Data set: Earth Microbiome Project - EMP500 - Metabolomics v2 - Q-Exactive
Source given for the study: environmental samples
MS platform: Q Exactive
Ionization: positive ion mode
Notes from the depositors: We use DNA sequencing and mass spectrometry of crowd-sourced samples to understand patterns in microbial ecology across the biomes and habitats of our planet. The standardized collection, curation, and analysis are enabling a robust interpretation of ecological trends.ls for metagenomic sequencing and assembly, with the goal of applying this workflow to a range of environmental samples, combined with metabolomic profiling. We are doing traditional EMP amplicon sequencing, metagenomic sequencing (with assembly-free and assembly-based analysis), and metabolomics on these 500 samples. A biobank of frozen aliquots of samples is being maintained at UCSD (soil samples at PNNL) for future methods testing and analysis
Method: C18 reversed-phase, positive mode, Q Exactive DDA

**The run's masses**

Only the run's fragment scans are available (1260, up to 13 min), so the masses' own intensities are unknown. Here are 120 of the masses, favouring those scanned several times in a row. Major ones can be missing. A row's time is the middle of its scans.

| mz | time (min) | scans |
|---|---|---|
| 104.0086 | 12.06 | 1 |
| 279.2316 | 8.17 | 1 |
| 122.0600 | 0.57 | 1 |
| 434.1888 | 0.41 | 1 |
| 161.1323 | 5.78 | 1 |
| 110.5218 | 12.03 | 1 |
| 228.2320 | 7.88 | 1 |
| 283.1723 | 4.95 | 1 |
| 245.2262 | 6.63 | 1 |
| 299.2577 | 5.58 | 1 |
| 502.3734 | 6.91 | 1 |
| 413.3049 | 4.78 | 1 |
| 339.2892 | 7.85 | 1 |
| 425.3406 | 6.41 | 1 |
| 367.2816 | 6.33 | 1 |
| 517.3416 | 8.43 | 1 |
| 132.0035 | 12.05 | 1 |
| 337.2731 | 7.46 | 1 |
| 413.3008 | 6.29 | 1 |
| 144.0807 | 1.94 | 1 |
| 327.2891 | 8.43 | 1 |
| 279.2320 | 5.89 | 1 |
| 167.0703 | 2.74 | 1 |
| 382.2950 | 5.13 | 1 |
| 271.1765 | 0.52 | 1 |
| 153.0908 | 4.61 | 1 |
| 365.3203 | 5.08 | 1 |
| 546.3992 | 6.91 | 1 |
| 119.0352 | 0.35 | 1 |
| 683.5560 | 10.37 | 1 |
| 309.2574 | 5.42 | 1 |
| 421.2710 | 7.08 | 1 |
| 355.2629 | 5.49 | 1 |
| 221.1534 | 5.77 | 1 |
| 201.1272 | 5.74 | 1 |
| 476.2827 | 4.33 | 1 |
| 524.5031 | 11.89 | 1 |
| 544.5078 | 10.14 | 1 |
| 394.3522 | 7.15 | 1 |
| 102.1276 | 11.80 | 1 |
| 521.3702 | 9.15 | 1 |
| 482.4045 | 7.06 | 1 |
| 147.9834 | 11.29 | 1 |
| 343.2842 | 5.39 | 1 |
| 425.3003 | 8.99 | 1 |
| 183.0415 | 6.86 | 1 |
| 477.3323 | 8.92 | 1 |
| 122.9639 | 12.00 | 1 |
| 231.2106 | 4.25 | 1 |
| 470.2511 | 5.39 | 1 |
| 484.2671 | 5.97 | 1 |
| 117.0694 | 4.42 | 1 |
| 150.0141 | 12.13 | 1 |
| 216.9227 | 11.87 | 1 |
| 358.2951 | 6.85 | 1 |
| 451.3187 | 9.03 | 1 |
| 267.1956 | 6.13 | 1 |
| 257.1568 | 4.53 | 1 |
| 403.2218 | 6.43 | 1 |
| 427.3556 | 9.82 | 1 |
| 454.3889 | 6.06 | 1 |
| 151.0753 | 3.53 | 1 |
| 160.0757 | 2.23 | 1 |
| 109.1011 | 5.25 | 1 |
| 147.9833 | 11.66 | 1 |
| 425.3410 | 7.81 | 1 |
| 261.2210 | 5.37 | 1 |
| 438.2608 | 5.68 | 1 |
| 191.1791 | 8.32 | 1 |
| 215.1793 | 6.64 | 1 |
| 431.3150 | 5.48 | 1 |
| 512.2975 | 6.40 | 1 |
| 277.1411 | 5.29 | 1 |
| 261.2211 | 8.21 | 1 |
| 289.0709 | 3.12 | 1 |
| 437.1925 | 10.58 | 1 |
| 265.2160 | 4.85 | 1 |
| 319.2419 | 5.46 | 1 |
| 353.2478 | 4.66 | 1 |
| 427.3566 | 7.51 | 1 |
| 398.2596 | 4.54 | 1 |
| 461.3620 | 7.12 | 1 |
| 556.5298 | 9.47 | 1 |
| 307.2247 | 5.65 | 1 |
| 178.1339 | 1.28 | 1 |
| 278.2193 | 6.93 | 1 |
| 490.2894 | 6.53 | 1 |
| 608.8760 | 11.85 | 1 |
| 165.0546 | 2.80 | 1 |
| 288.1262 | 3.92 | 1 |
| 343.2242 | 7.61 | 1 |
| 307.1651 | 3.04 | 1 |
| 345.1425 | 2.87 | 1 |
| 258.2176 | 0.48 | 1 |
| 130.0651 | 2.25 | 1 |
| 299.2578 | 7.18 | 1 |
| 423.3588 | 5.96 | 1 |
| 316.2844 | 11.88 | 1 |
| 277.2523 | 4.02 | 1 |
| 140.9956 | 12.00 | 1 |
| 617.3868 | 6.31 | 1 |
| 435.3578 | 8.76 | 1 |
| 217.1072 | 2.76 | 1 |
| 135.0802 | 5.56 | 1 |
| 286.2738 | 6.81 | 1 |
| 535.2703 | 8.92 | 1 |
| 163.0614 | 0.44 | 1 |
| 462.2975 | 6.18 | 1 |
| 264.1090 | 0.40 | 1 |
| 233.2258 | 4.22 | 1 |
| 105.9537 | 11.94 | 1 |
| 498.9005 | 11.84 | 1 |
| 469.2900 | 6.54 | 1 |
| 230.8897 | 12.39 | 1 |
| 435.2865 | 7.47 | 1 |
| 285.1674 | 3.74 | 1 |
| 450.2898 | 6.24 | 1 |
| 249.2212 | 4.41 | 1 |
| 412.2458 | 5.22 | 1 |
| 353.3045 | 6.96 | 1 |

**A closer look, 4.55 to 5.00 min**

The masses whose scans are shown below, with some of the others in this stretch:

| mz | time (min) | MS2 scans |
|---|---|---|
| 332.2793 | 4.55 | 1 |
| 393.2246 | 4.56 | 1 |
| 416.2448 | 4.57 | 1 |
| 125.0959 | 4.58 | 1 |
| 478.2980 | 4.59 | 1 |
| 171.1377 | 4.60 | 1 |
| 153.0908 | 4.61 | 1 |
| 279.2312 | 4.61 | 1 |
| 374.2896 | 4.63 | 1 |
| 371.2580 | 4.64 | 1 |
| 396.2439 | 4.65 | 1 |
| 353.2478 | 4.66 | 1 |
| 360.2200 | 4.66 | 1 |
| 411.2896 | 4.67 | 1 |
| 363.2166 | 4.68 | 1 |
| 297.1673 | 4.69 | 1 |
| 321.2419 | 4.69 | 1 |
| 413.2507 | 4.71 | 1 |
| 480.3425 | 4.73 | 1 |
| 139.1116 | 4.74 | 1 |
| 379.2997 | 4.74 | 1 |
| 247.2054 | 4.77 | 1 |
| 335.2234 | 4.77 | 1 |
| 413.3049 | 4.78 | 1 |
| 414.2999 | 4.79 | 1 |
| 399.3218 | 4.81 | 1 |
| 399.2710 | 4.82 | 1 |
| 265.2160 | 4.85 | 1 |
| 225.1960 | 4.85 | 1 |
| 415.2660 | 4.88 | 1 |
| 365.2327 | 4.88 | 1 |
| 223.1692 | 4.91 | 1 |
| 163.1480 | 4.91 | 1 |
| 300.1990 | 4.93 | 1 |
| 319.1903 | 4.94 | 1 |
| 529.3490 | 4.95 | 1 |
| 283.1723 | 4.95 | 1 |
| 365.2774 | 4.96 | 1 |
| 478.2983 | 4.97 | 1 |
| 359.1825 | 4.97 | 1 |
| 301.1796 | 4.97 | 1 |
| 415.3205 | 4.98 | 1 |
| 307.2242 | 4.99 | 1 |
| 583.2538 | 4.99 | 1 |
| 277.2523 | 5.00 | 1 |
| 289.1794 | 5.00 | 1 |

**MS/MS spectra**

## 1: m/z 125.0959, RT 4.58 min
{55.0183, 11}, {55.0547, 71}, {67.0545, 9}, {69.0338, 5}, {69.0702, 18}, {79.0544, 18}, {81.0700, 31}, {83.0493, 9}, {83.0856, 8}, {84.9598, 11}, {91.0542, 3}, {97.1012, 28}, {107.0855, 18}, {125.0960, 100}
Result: The ion is C8H13O+. Estimated probability 1.00.
Assigned peaks: m/z 55.0183 C3H3O+; m/z 55.0547 C4H7+; m/z 67.0545 C5H7+; m/z 69.0338 C4H5O+; m/z 69.0702 C5H9+; m/z 79.0544 C6H7+; m/z 81.0700 C6H9+; m/z 83.0493 C5H7O+; m/z 83.0856 C6H11+; m/z 91.0542 C7H7+; m/z 97.1012 C7H13+; m/z 107.0855 C8H11+; m/z 125.0960 C8H13O+ (precursor)

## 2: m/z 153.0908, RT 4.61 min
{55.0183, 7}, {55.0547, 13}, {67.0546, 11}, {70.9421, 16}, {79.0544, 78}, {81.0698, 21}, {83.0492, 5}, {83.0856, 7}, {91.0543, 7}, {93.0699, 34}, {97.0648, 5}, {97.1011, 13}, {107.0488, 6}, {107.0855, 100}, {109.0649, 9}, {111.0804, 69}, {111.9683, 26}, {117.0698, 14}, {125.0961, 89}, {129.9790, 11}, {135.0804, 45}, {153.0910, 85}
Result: The ion is C9H13O2+. Estimated probability 1.00.
Assigned peaks: m/z 55.0183 C3H3O+; m/z 55.0547 C4H7+; m/z 67.0546 C5H7+; m/z 79.0544 C6H7+; m/z 81.0698 C6H9+; m/z 83.0492 C5H7O+; m/z 83.0856 C6H11+; m/z 91.0543 C7H7+; m/z 93.0699 C7H9+; m/z 97.0648 C6H9O+; m/z 97.1011 C7H13+; m/z 107.0488 C7H7O+; m/z 107.0855 C8H11+; m/z 109.0649 C7H9O+; m/z 111.0804 C7H11O+; m/z 117.0698 C9H9+; m/z 125.0961 C8H13O+; m/z 135.0804 C9H11O+; m/z 153.0910 C9H13O2+ (precursor)

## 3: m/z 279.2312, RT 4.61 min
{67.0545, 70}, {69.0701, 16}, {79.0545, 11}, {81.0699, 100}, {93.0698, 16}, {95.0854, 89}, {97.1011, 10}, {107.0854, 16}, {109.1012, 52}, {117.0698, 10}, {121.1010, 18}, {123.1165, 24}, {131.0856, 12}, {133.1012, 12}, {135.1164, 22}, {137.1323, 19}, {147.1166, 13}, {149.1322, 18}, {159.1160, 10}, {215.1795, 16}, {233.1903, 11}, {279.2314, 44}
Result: The ion is C18H31O2+. Estimated probability 1.00. Likely class: Fatty Acyls.
Assigned peaks: m/z 67.0545 C5H7+; m/z 69.0701 C5H9+; m/z 79.0545 C6H7+; m/z 81.0699 C6H9+; m/z 93.0698 C7H9+; m/z 95.0854 C7H11+; m/z 97.1011 C7H13+; m/z 107.0854 C8H11+; m/z 109.1012 C8H13+; m/z 117.0698 C9H9+; m/z 121.1010 C9H13+; m/z 123.1165 C9H15+; m/z 131.0856 C10H11+; m/z 133.1012 C10H13+; m/z 135.1164 C10H15+; m/z 137.1323 C10H17+; m/z 147.1166 C11H15+; m/z 149.1322 C11H17+; m/z 215.1795 C16H23+; m/z 233.1903 C16H25O+; m/z 279.2314 C18H31O2+ (precursor)

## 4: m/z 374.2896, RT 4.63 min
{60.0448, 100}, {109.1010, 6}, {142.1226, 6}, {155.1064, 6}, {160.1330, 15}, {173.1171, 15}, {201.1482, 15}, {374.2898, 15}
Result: The ion is C20H40NO5+. Estimated probability 0.94.
Assigned peaks: m/z 60.0448 C2H6NO+; m/z 109.1010 C8H13+; m/z 142.1226 C8H16NO+; m/z 155.1064 C9H15O2+; m/z 160.1330 C8H18NO2+; m/z 173.1171 C9H17O3+; m/z 201.1482 C11H21O3+; m/z 374.2898 C20H40NO5+ (precursor)

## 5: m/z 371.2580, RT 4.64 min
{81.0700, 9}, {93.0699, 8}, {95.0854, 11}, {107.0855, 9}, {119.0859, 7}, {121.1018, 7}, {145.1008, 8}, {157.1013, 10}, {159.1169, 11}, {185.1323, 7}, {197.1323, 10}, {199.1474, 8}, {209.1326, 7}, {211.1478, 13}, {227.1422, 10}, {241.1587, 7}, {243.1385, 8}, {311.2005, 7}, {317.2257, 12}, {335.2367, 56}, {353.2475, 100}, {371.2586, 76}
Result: The ion is C24H35O3+. Estimated probability 1.00. Likely class: Steroids and steroid derivatives.
Assigned peaks: m/z 81.0700 C6H9+; m/z 93.0699 C7H9+; m/z 95.0854 C7H11+; m/z 107.0855 C8H11+; m/z 119.0859 C9H11+; m/z 121.1018 C9H13+; m/z 145.1008 C11H13+; m/z 157.1013 C12H13+; m/z 159.1169 C12H15+; m/z 185.1323 C14H17+; m/z 197.1323 C15H17+; m/z 199.1474 C15H19+; m/z 209.1326 C16H17+; m/z 211.1478 C16H19+; m/z 227.1422 C16H19O+; m/z 241.1587 C17H21O+; m/z 243.1385 C16H19O2+; m/z 311.2005 C21H27O2+; m/z 317.2257 C24H29+; m/z 335.2367 C24H31O+; m/z 353.2475 C24H33O2+; m/z 371.2586 C24H35O3+ (precursor)

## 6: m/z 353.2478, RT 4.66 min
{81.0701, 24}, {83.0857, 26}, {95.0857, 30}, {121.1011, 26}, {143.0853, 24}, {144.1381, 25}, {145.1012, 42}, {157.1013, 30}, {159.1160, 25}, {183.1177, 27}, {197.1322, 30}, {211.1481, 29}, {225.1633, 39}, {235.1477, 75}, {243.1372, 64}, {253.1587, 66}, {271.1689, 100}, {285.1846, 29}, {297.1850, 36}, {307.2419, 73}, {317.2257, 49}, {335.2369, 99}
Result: The ion is best explained as C24H33O2+.
Assigned peaks: m/z 81.0701 C6H9+; m/z 83.0857 C6H11+; m/z 95.0857 C7H11+; m/z 121.1011 C9H13+; m/z 143.0853 C11H11+; m/z 145.1012 C11H13+; m/z 157.1013 C12H13+; m/z 159.1160 C12H15+; m/z 197.1322 C15H17+; m/z 211.1481 C16H19+; m/z 225.1633 C17H21+; m/z 235.1477 C18H19+; m/z 243.1372 C16H19O2+; m/z 253.1587 C18H21O+; m/z 271.1689 C18H23O2+; m/z 285.1846 C19H25O2+; m/z 297.1850 C20H25O2+; m/z 307.2419 C23H31+; m/z 317.2257 C24H29+; m/z 335.2369 C24H31O+

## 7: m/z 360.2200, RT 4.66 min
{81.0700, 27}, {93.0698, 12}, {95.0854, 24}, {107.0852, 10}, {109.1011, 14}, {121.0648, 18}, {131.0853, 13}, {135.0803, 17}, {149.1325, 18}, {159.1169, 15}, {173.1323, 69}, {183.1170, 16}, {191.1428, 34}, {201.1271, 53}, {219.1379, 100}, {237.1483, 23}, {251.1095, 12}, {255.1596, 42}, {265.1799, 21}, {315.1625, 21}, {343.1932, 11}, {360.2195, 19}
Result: Precursor loses NH3 to 343.1932, C2H7N to 315.1625. Formula candidates: C18H34NO4S+, score 0.65. Top candidate: [M+H]+ of C18H33NO4S. Assuming C18H34NO4S+: assigned ions: 343.1932 C18H31O4S+, 315.1625 C16H27O4S+, 265.1799 C16H25O3+, 255.1596 C14H23O4+, 237.1483 C14H21O3+, 191.1428 C13H19O+, 183.1170 C14H15+, 173.1323 C13H17+, 159.1169 C12H15+, 149.1325 C11H17+, 135.0803 C9H11O+, 131.0853 C10H11+, 121.0648 C8H9O+, 109.1011 C8H13+, 107.0852 C8H11+, 95.0854 C7H11+, 93.0698 C7H9+, 81.0700 C6H9+. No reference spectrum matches.

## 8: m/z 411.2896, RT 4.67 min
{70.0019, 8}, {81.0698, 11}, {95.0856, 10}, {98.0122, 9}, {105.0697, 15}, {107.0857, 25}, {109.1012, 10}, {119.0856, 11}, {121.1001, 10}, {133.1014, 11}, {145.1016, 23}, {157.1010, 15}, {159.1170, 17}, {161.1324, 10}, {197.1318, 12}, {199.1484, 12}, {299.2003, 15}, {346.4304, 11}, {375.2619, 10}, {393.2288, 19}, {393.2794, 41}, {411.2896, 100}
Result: The ion is C27H39O3+. Estimated probability 0.97. Likely class: Steroids and steroid derivatives.
Assigned peaks: m/z 81.0698 C6H9+; m/z 95.0856 C7H11+; m/z 105.0697 C8H9+; m/z 107.0857 C8H11+; m/z 109.1012 C8H13+; m/z 119.0856 C9H11+; m/z 121.1001 C9H13+; m/z 133.1014 C10H13+; m/z 145.1016 C11H13+; m/z 157.1010 C12H13+; m/z 159.1170 C12H15+; m/z 161.1324 C12H17+; m/z 197.1318 C15H17+; m/z 199.1484 C15H19+; m/z 299.2003 C20H27O2+; m/z 393.2794 C27H37O2+; m/z 411.2896 C27H39O3+ (precursor)

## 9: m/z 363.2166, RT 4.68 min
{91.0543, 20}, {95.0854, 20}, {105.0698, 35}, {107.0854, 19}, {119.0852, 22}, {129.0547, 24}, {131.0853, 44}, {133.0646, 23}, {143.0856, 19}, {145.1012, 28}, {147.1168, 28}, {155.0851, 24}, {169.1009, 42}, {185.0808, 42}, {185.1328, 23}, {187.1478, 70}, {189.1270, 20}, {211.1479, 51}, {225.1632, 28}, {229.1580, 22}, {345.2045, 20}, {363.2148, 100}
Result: The ion is C21H31O5+. Estimated probability 1.00.
Assigned peaks: m/z 91.0543 C7H7+; m/z 95.0854 C7H11+; m/z 105.0698 C8H9+; m/z 107.0854 C8H11+; m/z 119.0852 C9H11+; m/z 129.0547 C6H9O3+; m/z 131.0853 C10H11+; m/z 133.0646 C9H9O+; m/z 143.0856 C11H11+; m/z 145.1012 C11H13+; m/z 147.1168 C11H15+; m/z 155.0851 C12H11+; m/z 169.1009 C13H13+; m/z 185.0808 C9H13O4+; m/z 185.1328 C14H17+; m/z 187.1478 C14H19+; m/z 189.1270 C13H17O+; m/z 211.1479 C16H19+; m/z 225.1632 C17H21+; m/z 229.1580 C16H21O+; m/z 363.2148 C21H31O5+ (precursor)

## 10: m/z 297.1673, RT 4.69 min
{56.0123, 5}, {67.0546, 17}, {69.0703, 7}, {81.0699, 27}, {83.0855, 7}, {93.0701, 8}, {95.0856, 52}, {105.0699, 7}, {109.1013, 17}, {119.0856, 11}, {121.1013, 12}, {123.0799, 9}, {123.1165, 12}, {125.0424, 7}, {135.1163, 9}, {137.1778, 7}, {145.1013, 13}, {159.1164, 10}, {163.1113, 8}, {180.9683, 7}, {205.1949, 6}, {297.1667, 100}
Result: The ion is C14H26NaO5+. This ion alone may not settle the call. Estimated probability 0.95.
Assigned peaks: m/z 67.0546 C5H7+; m/z 69.0703 C5H9+; m/z 81.0699 C6H9+; m/z 83.0855 C6H11+; m/z 93.0701 C7H9+; m/z 95.0856 C7H11+; m/z 105.0699 C8H9+; m/z 109.1013 C8H13+; m/z 119.0856 C9H11+; m/z 121.1013 C9H13+; m/z 123.0799 C8H11O+; m/z 123.1165 C9H15+; m/z 135.1163 C10H15+; m/z 145.1013 C11H13+; m/z 159.1164 C12H15+; m/z 163.1113 C11H15O+; m/z 297.1667 C14H26NaO5+ (precursor)

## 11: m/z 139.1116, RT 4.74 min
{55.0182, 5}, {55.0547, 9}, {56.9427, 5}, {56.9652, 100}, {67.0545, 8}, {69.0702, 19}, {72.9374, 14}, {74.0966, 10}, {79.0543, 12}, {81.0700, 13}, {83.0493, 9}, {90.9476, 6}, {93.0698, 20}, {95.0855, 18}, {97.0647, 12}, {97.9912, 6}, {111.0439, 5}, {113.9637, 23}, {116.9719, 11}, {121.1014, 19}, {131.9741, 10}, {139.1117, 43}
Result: The ion is C9H15O+. Much of the strong signal is not assigned to this ion.

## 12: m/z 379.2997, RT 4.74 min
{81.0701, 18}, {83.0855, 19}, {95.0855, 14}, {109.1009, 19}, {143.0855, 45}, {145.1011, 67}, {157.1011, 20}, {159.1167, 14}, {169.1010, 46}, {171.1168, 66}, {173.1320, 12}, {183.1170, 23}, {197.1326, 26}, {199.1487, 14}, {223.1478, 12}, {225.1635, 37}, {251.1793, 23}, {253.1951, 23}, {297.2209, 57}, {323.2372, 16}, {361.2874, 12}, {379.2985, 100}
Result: The ion is C27H39O+. Estimated probability 1.00. Likely class: Steroids and steroid derivatives.
Assigned peaks: m/z 81.0701 C6H9+; m/z 83.0855 C6H11+; m/z 95.0855 C7H11+; m/z 109.1009 C8H13+; m/z 143.0855 C11H11+; m/z 145.1011 C11H13+; m/z 157.1011 C12H13+; m/z 159.1167 C12H15+; m/z 169.1010 C13H13+; m/z 171.1168 C13H15+; m/z 173.1320 C13H17+; m/z 183.1170 C14H15+; m/z 197.1326 C15H17+; m/z 199.1487 C15H19+; m/z 223.1478 C17H19+; m/z 225.1635 C17H21+; m/z 251.1793 C19H23+; m/z 253.1951 C19H25+; m/z 297.2209 C21H29O+; m/z 323.2372 C23H31O+; m/z 379.2985 C27H39O+ (precursor)

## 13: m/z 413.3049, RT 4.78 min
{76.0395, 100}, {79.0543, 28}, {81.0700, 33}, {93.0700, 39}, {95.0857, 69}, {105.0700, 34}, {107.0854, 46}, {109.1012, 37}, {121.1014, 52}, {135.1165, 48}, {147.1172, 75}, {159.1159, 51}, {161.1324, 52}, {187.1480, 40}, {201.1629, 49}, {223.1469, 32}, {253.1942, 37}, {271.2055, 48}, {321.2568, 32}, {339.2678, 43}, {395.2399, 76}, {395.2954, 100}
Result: The ion is C27H41O3+. Estimated probability 1.00. Likely class: Steroids and steroid derivatives.
Assigned peaks: m/z 79.0543 C6H7+; m/z 81.0700 C6H9+; m/z 93.0700 C7H9+; m/z 95.0857 C7H11+; m/z 105.0700 C8H9+; m/z 107.0854 C8H11+; m/z 109.1012 C8H13+; m/z 121.1014 C9H13+; m/z 135.1165 C10H15+; m/z 147.1172 C11H15+; m/z 159.1159 C12H15+; m/z 161.1324 C12H17+; m/z 187.1480 C14H19+; m/z 201.1629 C15H21+; m/z 253.1942 C19H25+; m/z 271.2055 C19H27O+; m/z 321.2568 C24H33+; m/z 339.2678 C24H35O+; m/z 395.2954 C27H39O2+

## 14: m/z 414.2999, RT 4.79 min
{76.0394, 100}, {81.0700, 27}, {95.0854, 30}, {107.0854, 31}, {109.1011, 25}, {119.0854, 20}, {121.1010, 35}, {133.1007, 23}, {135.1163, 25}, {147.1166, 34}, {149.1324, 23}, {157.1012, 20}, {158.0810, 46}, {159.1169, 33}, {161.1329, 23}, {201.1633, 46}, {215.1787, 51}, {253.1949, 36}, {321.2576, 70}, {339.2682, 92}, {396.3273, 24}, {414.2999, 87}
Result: The ion is C26H40NO3+. Estimated probability 1.00. Likely class: Steroids and steroid derivatives.
Assigned peaks: m/z 76.0394 C2H6NO2+; m/z 81.0700 C6H9+; m/z 95.0854 C7H11+; m/z 107.0854 C8H11+; m/z 109.1011 C8H13+; m/z 119.0854 C9H11+; m/z 121.1010 C9H13+; m/z 133.1007 C10H13+; m/z 135.1163 C10H15+; m/z 147.1166 C11H15+; m/z 149.1324 C11H17+; m/z 157.1012 C12H13+; m/z 158.0810 C7H12NO3+; m/z 159.1169 C12H15+; m/z 161.1329 C12H17+; m/z 201.1633 C15H21+; m/z 215.1787 C16H23+; m/z 253.1949 C19H25+; m/z 321.2576 C24H33+; m/z 339.2682 C24H35O+; m/z 414.2999 C26H40NO3+ (precursor)

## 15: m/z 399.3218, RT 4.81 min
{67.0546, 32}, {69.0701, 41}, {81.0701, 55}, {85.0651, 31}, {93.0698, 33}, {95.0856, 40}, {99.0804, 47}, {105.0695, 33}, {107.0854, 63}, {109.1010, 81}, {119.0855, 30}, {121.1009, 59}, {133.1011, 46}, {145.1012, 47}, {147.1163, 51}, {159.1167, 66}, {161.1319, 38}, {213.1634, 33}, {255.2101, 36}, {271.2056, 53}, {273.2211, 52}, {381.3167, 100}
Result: Small ions: 161.1319 C12H17+, 159.1167 C12H15+, 147.1163 C11H15+, 145.1012 C11H13+, 133.1011 C10H13+, 121.1009 C9H13+, 119.0855 C9H11+, 109.1010 C8H13+, 107.0854 C8H11+, 105.0695 C8H9+, 99.0804 C6H11O+, 95.0856 C7H11+, 93.0698 C7H9+, 85.0651 C5H9O+, 81.0701 C6H9+, 69.0701 C5H9+, 67.0546 C5H7+. Formula: undetermined. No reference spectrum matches.

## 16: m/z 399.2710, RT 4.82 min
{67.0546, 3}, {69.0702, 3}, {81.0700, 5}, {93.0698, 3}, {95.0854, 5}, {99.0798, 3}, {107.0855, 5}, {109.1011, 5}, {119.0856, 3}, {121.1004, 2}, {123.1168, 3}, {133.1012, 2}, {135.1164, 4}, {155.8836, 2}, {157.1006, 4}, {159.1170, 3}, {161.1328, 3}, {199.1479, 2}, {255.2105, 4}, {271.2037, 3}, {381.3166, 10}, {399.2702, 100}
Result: Small ions: 161.1328 C12H17+, 159.1170 C12H15+, 157.1006 C12H13+, 135.1164 C10H15+, 133.1012 C10H13+, 123.1168 C9H15+, 119.0856 C9H11+, 109.1011 C8H13+, 107.0855 C8H11+, 95.0854 C7H11+, 93.0698 C7H9+, 81.0700 C6H9+, 69.0702 C5H9+, 67.0546 C5H7+. Formula: undetermined. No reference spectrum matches.

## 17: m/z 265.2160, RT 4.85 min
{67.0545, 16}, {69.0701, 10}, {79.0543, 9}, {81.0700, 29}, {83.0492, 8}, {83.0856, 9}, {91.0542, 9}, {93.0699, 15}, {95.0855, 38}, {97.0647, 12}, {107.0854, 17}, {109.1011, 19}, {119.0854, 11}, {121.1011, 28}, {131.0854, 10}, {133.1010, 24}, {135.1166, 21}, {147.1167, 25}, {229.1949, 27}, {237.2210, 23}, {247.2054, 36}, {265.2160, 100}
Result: The ion is C17H29O2+. Estimated probability 0.99.
Assigned peaks: m/z 67.0545 C5H7+; m/z 69.0701 C5H9+; m/z 79.0543 C6H7+; m/z 81.0700 C6H9+; m/z 83.0492 C5H7O+; m/z 83.0856 C6H11+; m/z 91.0542 C7H7+; m/z 93.0699 C7H9+; m/z 95.0855 C7H11+; m/z 97.0647 C6H9O+; m/z 107.0854 C8H11+; m/z 109.1011 C8H13+; m/z 119.0854 C9H11+; m/z 121.1011 C9H13+; m/z 131.0854 C10H11+; m/z 133.1010 C10H13+; m/z 135.1166 C10H15+; m/z 147.1167 C11H15+; m/z 229.1949 C17H25+; m/z 237.2210 C16H29O+; m/z 247.2054 C17H27O+; m/z 265.2160 C17H29O2+ (precursor)

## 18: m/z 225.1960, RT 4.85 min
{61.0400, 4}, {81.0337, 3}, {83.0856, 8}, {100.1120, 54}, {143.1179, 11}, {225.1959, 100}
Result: Best structure, with high confidence: Dicyclohexylurea, O=C(NC1CCCCC1)NC1CCCCC1 (C13H24N2O, [M+H]+). Estimated probability 0.96.
Assigned peaks: m/z 81.0337 C5H5O+; m/z 83.0856 C6H11+; m/z 100.1120 C6H14N+; m/z 143.1179 C7H15N2O+; m/z 225.1959 C13H25N2O+ (precursor)
Chance of each structure for C13H24N2O [M+H]+: 0.96 Dicyclohexylurea, O=C(NC1CCCCC1)NC1CCCCC1; 0.04 none of these

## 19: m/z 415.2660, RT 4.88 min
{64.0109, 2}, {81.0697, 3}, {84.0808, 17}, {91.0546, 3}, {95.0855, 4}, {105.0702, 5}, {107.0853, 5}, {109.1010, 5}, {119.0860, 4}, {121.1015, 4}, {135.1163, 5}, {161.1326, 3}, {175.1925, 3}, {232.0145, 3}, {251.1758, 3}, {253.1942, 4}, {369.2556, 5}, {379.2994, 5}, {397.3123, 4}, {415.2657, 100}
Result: Small ions: 161.1326 C12H17+, 135.1163 C10H15+, 121.1015 C9H13+, 109.1010 C8H13+, 107.0853 C8H11+, 105.0702 C8H9+, 95.0855 C7H11+, 91.0546 C7H7+, 84.0808 C5H10N+, 81.0697 C6H9+. Formula: undetermined. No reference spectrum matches.

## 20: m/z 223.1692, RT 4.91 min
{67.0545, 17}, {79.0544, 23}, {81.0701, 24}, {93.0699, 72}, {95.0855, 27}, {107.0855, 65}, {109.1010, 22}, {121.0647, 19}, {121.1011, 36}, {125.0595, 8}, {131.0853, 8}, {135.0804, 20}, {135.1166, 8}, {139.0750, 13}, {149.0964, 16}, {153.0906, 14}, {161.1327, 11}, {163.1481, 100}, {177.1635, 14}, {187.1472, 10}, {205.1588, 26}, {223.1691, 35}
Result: The ion is C14H23O2+. Estimated probability 1.00.
Assigned peaks: m/z 67.0545 C5H7+; m/z 79.0544 C6H7+; m/z 81.0701 C6H9+; m/z 93.0699 C7H9+; m/z 95.0855 C7H11+; m/z 107.0855 C8H11+; m/z 109.1010 C8H13+; m/z 121.0647 C8H9O+; m/z 121.1011 C9H13+; m/z 125.0595 C7H9O2+; m/z 135.0804 C9H11O+; m/z 135.1166 C10H15+; m/z 139.0750 C8H11O2+; m/z 149.0964 C10H13O+; m/z 153.0906 C9H13O2+; m/z 161.1327 C12H17+; m/z 163.1481 C12H19+; m/z 177.1635 C13H21+; m/z 187.1472 C14H19+; m/z 205.1588 C14H21O+; m/z 223.1691 C14H23O2+ (precursor)

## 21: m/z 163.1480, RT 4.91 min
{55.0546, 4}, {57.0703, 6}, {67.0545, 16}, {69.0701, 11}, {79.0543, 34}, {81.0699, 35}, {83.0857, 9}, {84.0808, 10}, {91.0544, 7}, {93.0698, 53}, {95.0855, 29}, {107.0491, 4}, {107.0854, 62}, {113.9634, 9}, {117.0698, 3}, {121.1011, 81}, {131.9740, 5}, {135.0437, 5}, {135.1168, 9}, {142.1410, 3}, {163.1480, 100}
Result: The ion is best explained as C12H19+.
Assigned peaks: m/z 55.0546 C4H7+; m/z 57.0703 C4H9+; m/z 67.0545 C5H7+; m/z 69.0701 C5H9+; m/z 79.0543 C6H7+; m/z 81.0699 C6H9+; m/z 83.0857 C6H11+; m/z 91.0544 C7H7+; m/z 93.0698 C7H9+; m/z 95.0855 C7H11+; m/z 107.0854 C8H11+; m/z 121.1011 C9H13+; m/z 135.1168 C10H15+; m/z 163.1480 C12H19+ (precursor)

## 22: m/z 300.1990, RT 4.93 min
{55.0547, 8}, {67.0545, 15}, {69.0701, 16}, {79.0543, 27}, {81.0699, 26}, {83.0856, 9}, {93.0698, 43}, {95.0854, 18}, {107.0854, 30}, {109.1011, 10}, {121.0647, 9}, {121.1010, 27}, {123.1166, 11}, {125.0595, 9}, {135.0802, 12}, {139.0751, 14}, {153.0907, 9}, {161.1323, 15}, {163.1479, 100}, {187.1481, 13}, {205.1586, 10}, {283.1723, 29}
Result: The ion is C16H30NO2S+. Estimated probability 0.93.
Assigned peaks: m/z 55.0547 C4H7+; m/z 67.0545 C5H7+; m/z 69.0701 C5H9+; m/z 79.0543 C6H7+; m/z 81.0699 C6H9+; m/z 83.0856 C6H11+; m/z 93.0698 C7H9+; m/z 95.0854 C7H11+; m/z 107.0854 C8H11+; m/z 109.1011 C8H13+; m/z 121.0647 C8H9O+; m/z 121.1010 C9H13+; m/z 123.1166 C9H15+; m/z 125.0595 C7H9O2+; m/z 135.0802 C9H11O+; m/z 139.0751 C8H11O2+; m/z 153.0907 C9H13O2+; m/z 161.1323 C12H17+; m/z 163.1479 C12H19+; m/z 187.1481 C14H19+; m/z 205.1586 C14H21O+; m/z 283.1723 C16H27O2S+

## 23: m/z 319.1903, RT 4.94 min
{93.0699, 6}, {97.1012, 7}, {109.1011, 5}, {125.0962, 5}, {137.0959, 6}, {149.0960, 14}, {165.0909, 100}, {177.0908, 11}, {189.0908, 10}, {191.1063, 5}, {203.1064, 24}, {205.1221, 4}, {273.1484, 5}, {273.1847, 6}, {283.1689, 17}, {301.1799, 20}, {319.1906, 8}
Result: The ion is C19H27O4+. Estimated probability 1.00.
Assigned peaks: m/z 93.0699 C7H9+; m/z 97.1012 C7H13+; m/z 109.1011 C8H13+; m/z 125.0962 C8H13O+; m/z 137.0959 C9H13O+; m/z 149.0960 C10H13O+; m/z 165.0909 C10H13O2+; m/z 177.0908 C11H13O2+; m/z 189.0908 C12H13O2+; m/z 191.1063 C12H15O2+; m/z 203.1064 C13H15O2+; m/z 205.1221 C13H17O2+; m/z 273.1484 C17H21O3+; m/z 273.1847 C18H25O2+; m/z 283.1689 C19H23O2+; m/z 301.1799 C19H25O3+; m/z 319.1906 C19H27O4+ (precursor)

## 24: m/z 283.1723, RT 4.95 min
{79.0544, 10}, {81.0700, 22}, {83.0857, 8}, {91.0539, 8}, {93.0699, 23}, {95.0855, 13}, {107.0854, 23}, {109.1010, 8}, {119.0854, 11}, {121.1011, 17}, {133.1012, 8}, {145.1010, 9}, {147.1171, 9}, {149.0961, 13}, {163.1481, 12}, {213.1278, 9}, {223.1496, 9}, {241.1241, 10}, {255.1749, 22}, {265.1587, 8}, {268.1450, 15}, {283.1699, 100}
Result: Small ions: 163.1481 C12H19+, 149.0961 C10H13O+, 147.1171 C11H15+, 133.1012 C10H13+, 121.1011 C9H13+, 119.0854 C9H11+, 109.1010 C8H13+, 107.0854 C8H11+, 95.0855 C7H11+, 93.0699 C7H9+, 91.0539 C7H7+, 83.0857 C6H11+, 81.0700 C6H9+, 79.0544 C6H7+. Formula: undetermined. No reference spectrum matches.

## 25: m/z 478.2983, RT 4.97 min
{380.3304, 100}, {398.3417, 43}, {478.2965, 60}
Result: The ion is C27H44NO4S+. Estimated probability 0.92. Likely class: Steroids and steroid derivatives.
Assigned peaks: m/z 380.3304 C27H42N+; m/z 398.3417 C27H44NO+; m/z 478.2965 C27H44NO4S+ (precursor)

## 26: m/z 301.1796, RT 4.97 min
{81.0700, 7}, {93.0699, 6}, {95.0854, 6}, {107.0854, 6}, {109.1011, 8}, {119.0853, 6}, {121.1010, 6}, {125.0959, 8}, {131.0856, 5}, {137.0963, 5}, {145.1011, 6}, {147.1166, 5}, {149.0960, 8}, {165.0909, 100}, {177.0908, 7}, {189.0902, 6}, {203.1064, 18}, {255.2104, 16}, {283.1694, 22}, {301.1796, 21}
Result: The ion is C19H25O3+. Estimated probability 0.96.
Assigned peaks: m/z 81.0700 C6H9+; m/z 93.0699 C7H9+; m/z 95.0854 C7H11+; m/z 107.0854 C8H11+; m/z 109.1011 C8H13+; m/z 119.0853 C9H11+; m/z 121.1010 C9H13+; m/z 125.0959 C8H13O+; m/z 131.0856 C10H11+; m/z 137.0963 C9H13O+; m/z 145.1011 C11H13+; m/z 147.1166 C11H15+; m/z 149.0960 C10H13O+; m/z 165.0909 C10H13O2+; m/z 177.0908 C11H13O2+; m/z 189.0902 C12H13O2+; m/z 203.1064 C13H15O2+; m/z 283.1694 C19H23O2+; m/z 301.1796 C19H25O3+ (precursor)

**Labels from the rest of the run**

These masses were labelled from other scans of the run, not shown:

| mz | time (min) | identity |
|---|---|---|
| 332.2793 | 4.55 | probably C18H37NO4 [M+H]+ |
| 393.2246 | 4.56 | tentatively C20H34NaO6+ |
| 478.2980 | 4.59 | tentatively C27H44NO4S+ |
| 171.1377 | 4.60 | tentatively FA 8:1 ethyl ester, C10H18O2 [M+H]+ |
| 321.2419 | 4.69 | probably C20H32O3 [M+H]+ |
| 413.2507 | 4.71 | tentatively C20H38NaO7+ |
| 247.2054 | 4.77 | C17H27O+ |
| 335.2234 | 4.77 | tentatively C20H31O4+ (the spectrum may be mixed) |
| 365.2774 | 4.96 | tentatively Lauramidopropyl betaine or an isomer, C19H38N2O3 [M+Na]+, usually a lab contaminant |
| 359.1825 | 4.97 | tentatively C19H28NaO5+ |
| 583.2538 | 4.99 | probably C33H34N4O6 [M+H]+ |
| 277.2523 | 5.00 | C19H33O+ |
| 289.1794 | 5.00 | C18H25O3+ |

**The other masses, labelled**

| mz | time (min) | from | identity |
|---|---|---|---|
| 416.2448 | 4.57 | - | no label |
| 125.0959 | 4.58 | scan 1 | C8H13O+ |
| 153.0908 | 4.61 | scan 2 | C9H13O2+ |
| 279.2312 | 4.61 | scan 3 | C18H31O2+ |
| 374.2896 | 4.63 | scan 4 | C20H40NO5+ |
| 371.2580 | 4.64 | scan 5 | C24H35O3+ |
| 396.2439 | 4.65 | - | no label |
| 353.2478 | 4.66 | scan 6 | C24H33O2+ |
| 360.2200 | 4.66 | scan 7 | no label |
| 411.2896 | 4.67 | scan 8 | C27H39O3+ |
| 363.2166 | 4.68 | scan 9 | C21H31O5+ |
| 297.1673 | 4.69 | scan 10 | probably C14H26NaO5+ |
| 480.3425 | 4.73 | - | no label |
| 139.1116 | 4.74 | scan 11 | probably C9H15O+ (the spectrum may be mixed) |
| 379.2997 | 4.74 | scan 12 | C27H39O+ |
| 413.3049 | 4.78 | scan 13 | C27H41O3+ |
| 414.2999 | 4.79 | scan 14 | C26H40NO3+ |
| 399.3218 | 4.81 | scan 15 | no label |
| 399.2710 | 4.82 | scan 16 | no label |
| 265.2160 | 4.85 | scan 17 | C17H29O2+ |
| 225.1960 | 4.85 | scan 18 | Dicyclohexylurea, C13H24N2O [M+H]+, usually a lab contaminant |
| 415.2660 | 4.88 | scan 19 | no label |
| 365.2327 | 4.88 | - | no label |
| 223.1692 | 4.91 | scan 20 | C14H23O2+ |
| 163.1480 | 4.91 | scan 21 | C12H19+ |
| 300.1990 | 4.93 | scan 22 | C16H30NO2S+ |
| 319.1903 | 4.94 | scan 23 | C19H27O4+ |
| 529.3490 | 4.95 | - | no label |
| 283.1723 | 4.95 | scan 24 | no label |
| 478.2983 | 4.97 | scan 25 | C27H44NO4S+ |
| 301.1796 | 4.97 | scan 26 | C19H25O3+ |
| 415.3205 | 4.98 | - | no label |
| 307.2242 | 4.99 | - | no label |